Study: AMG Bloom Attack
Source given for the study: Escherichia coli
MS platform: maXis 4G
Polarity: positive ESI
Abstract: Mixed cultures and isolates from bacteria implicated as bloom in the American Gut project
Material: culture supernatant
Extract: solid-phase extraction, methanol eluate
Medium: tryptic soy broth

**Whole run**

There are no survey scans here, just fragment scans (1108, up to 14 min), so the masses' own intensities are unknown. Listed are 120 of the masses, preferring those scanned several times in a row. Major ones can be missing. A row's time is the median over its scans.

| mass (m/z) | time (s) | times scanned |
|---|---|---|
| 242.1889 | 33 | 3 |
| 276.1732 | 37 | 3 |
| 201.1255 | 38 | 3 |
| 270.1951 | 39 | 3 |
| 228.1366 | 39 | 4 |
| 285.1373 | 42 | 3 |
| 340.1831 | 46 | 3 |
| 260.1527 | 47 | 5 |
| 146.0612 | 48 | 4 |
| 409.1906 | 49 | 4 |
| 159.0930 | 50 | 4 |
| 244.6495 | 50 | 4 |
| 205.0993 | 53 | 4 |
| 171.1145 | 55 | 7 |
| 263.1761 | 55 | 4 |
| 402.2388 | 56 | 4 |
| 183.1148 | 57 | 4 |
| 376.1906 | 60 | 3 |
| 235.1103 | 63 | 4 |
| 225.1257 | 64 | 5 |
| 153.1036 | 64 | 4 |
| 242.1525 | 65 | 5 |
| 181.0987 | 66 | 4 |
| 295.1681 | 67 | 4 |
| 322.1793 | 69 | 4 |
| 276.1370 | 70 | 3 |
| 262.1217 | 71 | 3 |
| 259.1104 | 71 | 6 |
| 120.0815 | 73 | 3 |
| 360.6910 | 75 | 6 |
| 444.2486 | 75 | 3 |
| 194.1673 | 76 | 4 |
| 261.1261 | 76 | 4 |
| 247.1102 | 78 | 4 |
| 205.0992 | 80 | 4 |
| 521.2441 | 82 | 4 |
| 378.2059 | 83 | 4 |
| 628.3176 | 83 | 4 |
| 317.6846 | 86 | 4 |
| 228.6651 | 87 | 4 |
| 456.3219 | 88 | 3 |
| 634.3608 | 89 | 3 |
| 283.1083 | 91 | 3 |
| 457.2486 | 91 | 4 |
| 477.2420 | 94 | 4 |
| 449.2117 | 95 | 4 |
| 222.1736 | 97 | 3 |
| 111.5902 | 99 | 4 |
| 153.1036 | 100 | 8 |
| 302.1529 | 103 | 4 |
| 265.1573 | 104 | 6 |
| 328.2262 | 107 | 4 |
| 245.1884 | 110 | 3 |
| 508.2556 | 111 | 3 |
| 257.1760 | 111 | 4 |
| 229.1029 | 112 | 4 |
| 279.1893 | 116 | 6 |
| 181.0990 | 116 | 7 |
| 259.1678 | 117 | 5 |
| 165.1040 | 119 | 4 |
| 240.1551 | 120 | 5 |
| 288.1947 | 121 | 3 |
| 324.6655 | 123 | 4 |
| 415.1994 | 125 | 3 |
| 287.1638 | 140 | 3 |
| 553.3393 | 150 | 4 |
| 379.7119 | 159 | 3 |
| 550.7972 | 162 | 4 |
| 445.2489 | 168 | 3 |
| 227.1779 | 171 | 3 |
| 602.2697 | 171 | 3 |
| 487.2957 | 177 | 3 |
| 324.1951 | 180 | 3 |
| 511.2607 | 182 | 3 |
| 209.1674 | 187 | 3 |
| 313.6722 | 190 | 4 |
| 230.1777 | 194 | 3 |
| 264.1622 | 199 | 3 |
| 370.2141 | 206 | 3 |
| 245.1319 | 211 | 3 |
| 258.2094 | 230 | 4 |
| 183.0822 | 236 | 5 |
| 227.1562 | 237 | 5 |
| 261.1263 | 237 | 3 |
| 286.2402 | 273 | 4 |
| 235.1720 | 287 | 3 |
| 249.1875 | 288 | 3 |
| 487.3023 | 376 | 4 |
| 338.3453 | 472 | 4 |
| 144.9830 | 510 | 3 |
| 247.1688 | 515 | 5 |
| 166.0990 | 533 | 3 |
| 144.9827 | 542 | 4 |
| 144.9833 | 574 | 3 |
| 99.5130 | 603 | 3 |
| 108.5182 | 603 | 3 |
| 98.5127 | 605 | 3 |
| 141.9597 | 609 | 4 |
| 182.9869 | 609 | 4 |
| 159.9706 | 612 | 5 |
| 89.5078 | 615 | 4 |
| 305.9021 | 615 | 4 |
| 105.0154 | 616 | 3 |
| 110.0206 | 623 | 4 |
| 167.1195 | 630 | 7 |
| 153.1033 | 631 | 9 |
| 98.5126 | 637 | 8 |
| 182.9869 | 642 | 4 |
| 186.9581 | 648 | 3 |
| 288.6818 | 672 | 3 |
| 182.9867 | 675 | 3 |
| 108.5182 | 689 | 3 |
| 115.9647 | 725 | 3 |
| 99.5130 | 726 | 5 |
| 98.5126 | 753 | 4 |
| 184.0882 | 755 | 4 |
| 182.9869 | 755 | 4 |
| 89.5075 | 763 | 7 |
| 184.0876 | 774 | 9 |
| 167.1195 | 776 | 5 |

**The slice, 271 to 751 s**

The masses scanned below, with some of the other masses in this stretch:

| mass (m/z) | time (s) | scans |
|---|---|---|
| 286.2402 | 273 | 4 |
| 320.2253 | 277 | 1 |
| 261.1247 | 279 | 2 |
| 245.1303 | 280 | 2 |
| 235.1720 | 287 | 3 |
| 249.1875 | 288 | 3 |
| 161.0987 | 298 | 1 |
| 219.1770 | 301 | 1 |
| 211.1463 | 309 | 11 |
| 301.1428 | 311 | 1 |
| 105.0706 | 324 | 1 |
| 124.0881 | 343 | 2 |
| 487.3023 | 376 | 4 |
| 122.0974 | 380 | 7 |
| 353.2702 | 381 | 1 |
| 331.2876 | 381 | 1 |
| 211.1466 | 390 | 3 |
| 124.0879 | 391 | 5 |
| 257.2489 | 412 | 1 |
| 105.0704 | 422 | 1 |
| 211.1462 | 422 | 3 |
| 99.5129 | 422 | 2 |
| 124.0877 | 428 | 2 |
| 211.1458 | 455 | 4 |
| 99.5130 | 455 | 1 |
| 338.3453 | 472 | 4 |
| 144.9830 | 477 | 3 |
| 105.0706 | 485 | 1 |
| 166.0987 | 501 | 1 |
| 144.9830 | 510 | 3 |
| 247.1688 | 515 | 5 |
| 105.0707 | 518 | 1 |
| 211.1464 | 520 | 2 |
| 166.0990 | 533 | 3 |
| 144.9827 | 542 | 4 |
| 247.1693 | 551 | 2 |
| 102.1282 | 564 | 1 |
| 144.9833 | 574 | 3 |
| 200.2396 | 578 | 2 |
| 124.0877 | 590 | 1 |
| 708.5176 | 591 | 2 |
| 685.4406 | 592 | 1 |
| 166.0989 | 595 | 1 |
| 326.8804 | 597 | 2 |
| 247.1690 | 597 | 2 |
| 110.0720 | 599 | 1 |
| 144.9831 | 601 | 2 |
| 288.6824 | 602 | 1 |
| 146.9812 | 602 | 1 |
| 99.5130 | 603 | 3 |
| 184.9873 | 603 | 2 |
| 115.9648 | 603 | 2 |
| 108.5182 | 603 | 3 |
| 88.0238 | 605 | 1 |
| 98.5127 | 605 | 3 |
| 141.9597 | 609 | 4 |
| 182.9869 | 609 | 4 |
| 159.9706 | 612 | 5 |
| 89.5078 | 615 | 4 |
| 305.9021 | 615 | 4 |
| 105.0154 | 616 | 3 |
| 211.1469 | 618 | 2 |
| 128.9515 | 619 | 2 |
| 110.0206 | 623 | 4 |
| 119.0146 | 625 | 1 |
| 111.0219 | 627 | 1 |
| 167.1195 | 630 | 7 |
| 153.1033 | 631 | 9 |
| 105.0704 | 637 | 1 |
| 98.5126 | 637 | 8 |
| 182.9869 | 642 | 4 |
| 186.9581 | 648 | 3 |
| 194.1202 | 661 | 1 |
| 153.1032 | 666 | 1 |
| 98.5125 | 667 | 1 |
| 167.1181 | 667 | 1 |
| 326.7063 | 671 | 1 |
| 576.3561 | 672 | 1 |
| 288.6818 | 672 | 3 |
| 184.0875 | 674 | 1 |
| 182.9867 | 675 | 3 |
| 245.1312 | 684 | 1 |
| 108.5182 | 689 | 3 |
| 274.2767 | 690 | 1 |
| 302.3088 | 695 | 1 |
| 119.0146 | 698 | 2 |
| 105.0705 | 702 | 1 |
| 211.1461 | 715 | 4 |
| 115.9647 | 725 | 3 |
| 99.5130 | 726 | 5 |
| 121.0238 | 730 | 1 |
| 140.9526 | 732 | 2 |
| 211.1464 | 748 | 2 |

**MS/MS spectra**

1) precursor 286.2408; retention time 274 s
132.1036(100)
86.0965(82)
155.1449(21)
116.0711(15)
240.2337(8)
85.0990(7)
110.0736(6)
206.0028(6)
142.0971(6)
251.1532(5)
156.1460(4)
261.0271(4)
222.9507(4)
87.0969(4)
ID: The ion is C16H32NO3+. A better scan would help confirm this. Much of the strong signal is not assigned to this ion.

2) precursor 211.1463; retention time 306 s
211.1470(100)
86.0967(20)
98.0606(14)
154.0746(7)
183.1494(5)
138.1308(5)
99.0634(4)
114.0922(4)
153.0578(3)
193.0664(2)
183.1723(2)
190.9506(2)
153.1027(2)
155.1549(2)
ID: Mass differences fit CO to 183.1494. Fragments with one fitting formula: 155.1549 C9H19N2+, 86.0967 C5H12N+. Possible markers: 86.0967 (leucine or isoleucine immonium). Ranked ion formulas (unconfirmed): C11H19N2O2+, score 0.13. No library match.

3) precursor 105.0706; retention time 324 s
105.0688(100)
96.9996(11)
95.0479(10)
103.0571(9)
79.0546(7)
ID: The ion is C8H9+. A better scan would help confirm this.

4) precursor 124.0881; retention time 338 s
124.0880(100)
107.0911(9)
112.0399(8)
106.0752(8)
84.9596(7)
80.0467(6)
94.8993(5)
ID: The ion is C6H10N3+. A better scan would help confirm this.

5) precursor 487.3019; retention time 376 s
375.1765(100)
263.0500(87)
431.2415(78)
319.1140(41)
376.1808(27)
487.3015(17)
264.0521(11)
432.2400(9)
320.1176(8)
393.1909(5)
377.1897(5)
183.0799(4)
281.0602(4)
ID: Best ion formula, uncertain: C29H44O4P+. A better scan would help confirm this. Much of the strong signal is not assigned to this ion.

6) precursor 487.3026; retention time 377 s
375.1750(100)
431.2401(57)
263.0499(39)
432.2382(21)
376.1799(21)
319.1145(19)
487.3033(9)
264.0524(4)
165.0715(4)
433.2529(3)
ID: Best ion formula, uncertain: C29H44O4P+. A better scan would help confirm this.

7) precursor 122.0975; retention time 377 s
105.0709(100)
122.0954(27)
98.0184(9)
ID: The ion is C8H12N+. A better scan would help confirm this.
Peak assignments:
- 105.0709 = C8H9+ loss of NH3
- 122.0954 = C8H12N+ precursor

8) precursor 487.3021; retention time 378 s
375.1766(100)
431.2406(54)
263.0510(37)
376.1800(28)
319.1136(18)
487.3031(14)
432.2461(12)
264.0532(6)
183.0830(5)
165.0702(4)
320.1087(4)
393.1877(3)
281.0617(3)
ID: Best ion formula, uncertain: C29H44O4P+. A better scan would help confirm this. Much of the strong signal is not assigned to this ion.

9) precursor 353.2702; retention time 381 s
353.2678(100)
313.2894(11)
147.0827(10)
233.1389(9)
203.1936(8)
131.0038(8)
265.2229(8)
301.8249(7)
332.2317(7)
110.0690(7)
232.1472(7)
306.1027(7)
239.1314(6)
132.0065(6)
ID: Best ion formula, uncertain: C19H38NaO4+. Another ion of the same compound would help confirm this.

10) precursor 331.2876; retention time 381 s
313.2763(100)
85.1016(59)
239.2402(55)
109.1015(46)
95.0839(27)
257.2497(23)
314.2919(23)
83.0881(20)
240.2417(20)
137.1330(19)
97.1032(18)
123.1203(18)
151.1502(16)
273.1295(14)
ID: Best ion formula, uncertain: C19H39O4+.

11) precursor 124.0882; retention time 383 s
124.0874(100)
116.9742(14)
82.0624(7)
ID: The ion is C6H10N3+. A better scan would help confirm this.

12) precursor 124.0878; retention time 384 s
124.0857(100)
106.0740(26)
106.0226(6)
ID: The ion is C6H10N3+. A better scan would help confirm this.

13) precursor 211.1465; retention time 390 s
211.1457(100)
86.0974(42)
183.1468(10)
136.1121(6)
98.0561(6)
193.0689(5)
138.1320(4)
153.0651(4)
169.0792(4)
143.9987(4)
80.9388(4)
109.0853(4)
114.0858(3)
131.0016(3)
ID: C11H19N2O2+; most likely C11H18N2O2 as [M+H]+. No structure assigned. A better scan would help confirm this.
Peak assignments:
- 86.0974 = C5H12N+
- 136.1121 = C9H14N+ loss of C2H5NO2
- 153.0651 = C7H9N2O2+ loss of C4H10
- 183.1468 = C10H19N2O+ loss of CO
- 211.1457 = C11H19N2O2+ precursor
Possible structures for C11H18N2O2 [M+H]+ (probability):
- Cyclo(proline-leucine), CC(C)CC1NC(=O)C2CCCN2C1=O (0.18)
- other (0.82)

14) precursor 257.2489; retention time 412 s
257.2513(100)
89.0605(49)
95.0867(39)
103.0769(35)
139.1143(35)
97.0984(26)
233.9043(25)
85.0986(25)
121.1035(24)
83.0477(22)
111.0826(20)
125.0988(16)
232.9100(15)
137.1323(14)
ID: Fragments with one fitting formula: 89.0605 C4H9O2+. Possible markers: 89.0605 (polyethylene glycol unit). Formula: undetermined. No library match.

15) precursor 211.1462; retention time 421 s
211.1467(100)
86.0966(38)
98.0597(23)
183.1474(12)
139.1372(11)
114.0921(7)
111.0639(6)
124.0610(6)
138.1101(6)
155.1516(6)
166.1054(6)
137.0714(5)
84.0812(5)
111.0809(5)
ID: Fragments with one fitting formula: 86.0966 C5H12N+, 84.0812 C5H10N+. Possible markers: 86.0966 (leucine or isoleucine immonium). Ranked ion formulas (unconfirmed): C11H19N2O2+, score 0.13. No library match.

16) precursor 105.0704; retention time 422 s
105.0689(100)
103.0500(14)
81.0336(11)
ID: Best ion formula, uncertain: C8H9+. A better scan would help confirm this.

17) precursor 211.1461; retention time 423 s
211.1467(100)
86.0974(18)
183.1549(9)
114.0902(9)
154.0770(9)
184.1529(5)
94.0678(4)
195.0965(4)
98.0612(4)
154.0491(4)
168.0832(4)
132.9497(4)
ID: Fragments with one fitting formula: 98.0612 C5H8NO+, 86.0974 C5H12N+. Possible markers: 86.0974 (leucine or isoleucine immonium). Formula: undetermined. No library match.

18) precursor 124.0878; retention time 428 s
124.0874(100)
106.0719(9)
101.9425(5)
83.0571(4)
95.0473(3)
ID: The ion is C6H10N3+. A better scan would help confirm this.

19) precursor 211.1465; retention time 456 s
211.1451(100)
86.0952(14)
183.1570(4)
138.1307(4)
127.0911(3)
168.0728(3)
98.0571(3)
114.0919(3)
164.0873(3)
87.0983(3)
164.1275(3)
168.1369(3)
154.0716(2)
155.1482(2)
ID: Best ion formula, uncertain: C11H19N2O2+. A better scan would help confirm this.

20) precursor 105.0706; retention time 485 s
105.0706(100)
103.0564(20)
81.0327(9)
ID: Best ion formula, uncertain: C8H9+. A better scan would help confirm this.

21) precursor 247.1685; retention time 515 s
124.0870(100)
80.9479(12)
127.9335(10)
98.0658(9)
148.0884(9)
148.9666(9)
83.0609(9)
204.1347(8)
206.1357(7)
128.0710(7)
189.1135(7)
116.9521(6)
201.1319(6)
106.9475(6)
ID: The ion is C12H19N6+. A better scan would help confirm this.
Peak assignments:
- 83.0609 = C4H7N2+
- 124.0870 = C6H10N3+
- 189.1135 = C10H13N4+ loss of C2H6N2

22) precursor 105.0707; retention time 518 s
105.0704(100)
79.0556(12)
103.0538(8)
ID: The ion is C8H9+.
Peak assignments:
- 79.0556 = C6H7+ loss of C2H2
- 105.0704 = C8H9+ precursor
Possible structures for C8H10O [M+H-H2O]+ (probability):
- 1-Phenylethanol, CC(O)c1ccccc1 (0.29)
- 1-ethenylcyclohexa-2,4-dien-1-ol, C=CC1(O)C=CC=CC1 (0.04)
- other (0.67)

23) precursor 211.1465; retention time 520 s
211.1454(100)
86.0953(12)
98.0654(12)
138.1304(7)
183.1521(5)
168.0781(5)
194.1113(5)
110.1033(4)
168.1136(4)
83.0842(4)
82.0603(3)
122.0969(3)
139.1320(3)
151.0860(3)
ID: The ion is C11H19N2O2+. A better scan would help confirm this.

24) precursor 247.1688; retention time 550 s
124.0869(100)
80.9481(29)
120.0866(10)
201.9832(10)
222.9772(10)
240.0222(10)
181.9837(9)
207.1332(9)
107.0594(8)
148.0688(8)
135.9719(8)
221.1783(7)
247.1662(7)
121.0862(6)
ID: Best ion formula, uncertain: C12H19N6+. A better scan would help confirm this.
Peak assignments:
- 107.0594 = C6H7N2+
- 124.0869 = C6H10N3+
- 207.1332 = C9H15N6+ loss of C3H4
- 247.1662 = C12H19N6+ precursor

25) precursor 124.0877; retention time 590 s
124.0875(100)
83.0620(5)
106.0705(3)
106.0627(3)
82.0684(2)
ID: The ion is C6H10N3+. A better scan would help confirm this.

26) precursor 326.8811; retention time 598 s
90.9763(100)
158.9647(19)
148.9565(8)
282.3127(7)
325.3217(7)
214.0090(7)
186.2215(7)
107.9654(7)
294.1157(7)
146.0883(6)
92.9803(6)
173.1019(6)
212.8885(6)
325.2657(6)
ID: Reads as inorganic or metal-containing ion. A better scan would help confirm this.

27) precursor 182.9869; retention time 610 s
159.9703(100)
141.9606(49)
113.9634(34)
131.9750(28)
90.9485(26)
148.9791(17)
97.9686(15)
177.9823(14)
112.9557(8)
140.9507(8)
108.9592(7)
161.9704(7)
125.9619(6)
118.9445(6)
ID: Reads as inorganic or metal-containing ion.

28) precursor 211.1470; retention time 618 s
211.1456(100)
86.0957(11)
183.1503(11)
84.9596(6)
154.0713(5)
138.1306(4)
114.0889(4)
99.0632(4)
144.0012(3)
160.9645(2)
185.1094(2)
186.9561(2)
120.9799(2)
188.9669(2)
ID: Mass differences fit CO to 183.1503. Formula: undetermined. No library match.

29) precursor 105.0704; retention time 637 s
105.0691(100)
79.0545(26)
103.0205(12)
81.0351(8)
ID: Best ion formula, uncertain: C8H9+.
Peak assignments:
- 79.0545 = C6H7+ loss of C2H2
- 105.0691 = C8H9+ precursor

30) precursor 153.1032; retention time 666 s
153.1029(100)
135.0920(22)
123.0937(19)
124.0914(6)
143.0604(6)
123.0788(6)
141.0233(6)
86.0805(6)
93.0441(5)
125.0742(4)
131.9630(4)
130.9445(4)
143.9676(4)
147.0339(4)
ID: The ion is C8H13N2O+. A better scan would help confirm this.

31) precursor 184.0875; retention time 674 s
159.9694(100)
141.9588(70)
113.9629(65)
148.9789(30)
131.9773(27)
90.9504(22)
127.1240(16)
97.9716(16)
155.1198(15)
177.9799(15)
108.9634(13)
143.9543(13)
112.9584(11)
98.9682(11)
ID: Reads as inorganic or metal-containing ion.

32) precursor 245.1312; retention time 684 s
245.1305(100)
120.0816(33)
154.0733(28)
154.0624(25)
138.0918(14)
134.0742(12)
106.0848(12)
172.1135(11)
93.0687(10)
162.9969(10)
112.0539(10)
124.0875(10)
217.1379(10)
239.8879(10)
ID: The ion is C14H17N2O2+. A better scan would help confirm this.

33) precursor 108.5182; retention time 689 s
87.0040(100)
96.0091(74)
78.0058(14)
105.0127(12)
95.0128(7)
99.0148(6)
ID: Formula: undetermined. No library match.

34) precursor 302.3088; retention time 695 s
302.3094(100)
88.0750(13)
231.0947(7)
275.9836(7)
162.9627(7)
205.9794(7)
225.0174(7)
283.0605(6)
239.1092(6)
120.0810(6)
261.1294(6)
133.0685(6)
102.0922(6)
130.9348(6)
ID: Fragments with one fitting formula: 88.0750 C4H10NO+. Formula: undetermined. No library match.

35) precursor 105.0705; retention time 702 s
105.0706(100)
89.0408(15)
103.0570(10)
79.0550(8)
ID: The ion is C8H9+. A better scan would help confirm this.

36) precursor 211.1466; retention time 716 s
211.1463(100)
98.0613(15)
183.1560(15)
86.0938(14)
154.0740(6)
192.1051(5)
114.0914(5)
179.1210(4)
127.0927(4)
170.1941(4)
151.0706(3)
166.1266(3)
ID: Mass differences fit CH4O to 179.1210. Fragments with one fitting formula: 98.0613 C5H8NO+. Formula: undetermined. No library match.

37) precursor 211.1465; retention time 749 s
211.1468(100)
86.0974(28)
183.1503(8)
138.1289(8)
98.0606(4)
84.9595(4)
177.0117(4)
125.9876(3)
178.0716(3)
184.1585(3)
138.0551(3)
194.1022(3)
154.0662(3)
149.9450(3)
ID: Mass differences fit CO to 183.1503. Fragments with one fitting formula: 138.1289 C9H16N+, 86.0974 C5H12N+. Possible markers: 86.0974 (leucine or isoleucine immonium). Formula: undetermined. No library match.

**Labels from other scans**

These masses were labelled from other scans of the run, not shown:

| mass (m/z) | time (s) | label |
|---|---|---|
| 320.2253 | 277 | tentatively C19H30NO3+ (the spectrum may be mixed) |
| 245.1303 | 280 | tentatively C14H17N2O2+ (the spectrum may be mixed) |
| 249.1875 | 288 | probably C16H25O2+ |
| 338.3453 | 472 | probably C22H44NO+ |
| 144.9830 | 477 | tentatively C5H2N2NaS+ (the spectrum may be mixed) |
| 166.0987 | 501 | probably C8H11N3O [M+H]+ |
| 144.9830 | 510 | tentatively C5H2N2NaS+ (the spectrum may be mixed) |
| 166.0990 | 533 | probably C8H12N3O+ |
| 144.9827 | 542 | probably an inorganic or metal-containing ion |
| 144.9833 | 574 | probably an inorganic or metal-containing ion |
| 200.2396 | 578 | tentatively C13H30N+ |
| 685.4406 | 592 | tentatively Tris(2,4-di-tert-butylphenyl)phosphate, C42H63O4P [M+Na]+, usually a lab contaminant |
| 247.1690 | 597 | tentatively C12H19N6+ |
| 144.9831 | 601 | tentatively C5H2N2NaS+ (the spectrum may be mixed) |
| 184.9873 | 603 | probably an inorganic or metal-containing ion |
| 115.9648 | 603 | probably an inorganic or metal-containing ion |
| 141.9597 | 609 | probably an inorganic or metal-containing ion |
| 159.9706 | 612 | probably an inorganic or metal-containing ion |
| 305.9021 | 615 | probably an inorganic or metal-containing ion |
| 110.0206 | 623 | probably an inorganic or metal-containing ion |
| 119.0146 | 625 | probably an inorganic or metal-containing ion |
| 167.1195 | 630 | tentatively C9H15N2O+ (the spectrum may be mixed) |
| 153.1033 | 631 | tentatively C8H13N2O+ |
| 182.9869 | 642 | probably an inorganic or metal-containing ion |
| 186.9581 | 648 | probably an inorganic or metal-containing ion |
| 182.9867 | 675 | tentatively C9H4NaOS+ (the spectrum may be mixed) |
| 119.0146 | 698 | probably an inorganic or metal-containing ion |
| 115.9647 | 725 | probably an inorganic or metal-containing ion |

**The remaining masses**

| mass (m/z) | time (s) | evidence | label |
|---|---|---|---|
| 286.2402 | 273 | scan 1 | probably C16H32NO3+ (the spectrum may be mixed) |
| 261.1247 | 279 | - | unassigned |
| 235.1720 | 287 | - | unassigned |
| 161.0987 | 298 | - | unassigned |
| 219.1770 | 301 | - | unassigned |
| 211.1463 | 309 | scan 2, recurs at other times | unassigned (perhaps background, or a peak's tail) |
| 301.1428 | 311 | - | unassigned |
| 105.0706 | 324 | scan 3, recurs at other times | probably C8H9+ (perhaps background, or a peak's tail) |
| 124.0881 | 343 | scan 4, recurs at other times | probably C6H10N3+ (perhaps background, or a peak's tail) |
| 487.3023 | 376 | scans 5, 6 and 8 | tentatively C29H44O4P+ (the spectrum may be mixed) |
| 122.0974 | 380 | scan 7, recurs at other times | probably C8H12N+ (perhaps background, or a peak's tail) |
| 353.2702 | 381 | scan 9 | tentatively C19H38NaO4+ |
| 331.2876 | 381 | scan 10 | tentatively C19H39O4+ |
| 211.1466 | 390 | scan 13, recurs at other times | probably C11H18N2O2 [M+H]+ (perhaps background, or a peak's tail) |
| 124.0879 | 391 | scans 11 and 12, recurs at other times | probably C6H10N3+ (perhaps background, or a peak's tail) |
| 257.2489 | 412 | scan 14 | unassigned |
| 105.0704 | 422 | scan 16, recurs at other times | tentatively C8H9+ (perhaps background, or a peak's tail) |
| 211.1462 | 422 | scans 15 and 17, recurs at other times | unassigned (perhaps background, or a peak's tail) |
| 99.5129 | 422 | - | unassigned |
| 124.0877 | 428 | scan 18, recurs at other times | probably C6H10N3+ (perhaps background, or a peak's tail) |
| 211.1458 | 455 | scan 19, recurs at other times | tentatively C11H19N2O2+ (perhaps background, or a peak's tail) |
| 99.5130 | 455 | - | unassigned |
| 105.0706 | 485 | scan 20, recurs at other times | tentatively C8H9+ (perhaps background, or a peak's tail) |
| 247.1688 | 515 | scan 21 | probably C12H19N6+ |
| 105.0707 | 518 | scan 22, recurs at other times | C8H9+ (perhaps background, or a peak's tail) |
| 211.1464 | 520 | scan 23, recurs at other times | probably C11H19N2O2+ (perhaps background, or a peak's tail) |
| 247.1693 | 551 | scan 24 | tentatively C12H19N6+ |
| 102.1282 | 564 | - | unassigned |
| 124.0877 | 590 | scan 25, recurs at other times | probably C6H10N3+ (perhaps background, or a peak's tail) |
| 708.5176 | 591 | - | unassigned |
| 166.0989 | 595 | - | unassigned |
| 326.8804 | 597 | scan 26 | probably an inorganic or metal-containing ion |
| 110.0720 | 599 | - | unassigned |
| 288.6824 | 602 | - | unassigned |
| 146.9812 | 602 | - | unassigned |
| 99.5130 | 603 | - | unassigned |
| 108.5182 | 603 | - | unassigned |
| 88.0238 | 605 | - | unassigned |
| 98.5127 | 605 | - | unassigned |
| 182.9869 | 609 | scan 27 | probably an inorganic or metal-containing ion |
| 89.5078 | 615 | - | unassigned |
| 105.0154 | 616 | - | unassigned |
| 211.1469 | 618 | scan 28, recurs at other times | unassigned (perhaps background, or a peak's tail) |
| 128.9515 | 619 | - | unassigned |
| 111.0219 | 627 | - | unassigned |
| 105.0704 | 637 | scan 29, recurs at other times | tentatively C8H9+ (perhaps background, or a peak's tail) |
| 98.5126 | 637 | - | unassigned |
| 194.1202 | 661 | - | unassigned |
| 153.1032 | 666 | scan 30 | probably C8H13N2O+ |
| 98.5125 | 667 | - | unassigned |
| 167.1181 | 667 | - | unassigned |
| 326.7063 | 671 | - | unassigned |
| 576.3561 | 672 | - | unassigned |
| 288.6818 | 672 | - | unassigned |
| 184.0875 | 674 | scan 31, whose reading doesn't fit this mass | unassigned |
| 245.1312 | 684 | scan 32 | probably C14H17N2O2+ |
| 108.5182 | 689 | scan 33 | unassigned |
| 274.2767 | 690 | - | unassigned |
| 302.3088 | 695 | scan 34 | unassigned |
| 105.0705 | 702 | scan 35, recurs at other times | probably C8H9+ (perhaps background, or a peak's tail) |
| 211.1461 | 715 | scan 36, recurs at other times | unassigned (perhaps background, or a peak's tail) |
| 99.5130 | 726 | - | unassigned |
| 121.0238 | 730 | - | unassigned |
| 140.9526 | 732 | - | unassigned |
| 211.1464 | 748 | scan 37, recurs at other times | unassigned (perhaps background, or a peak's tail) |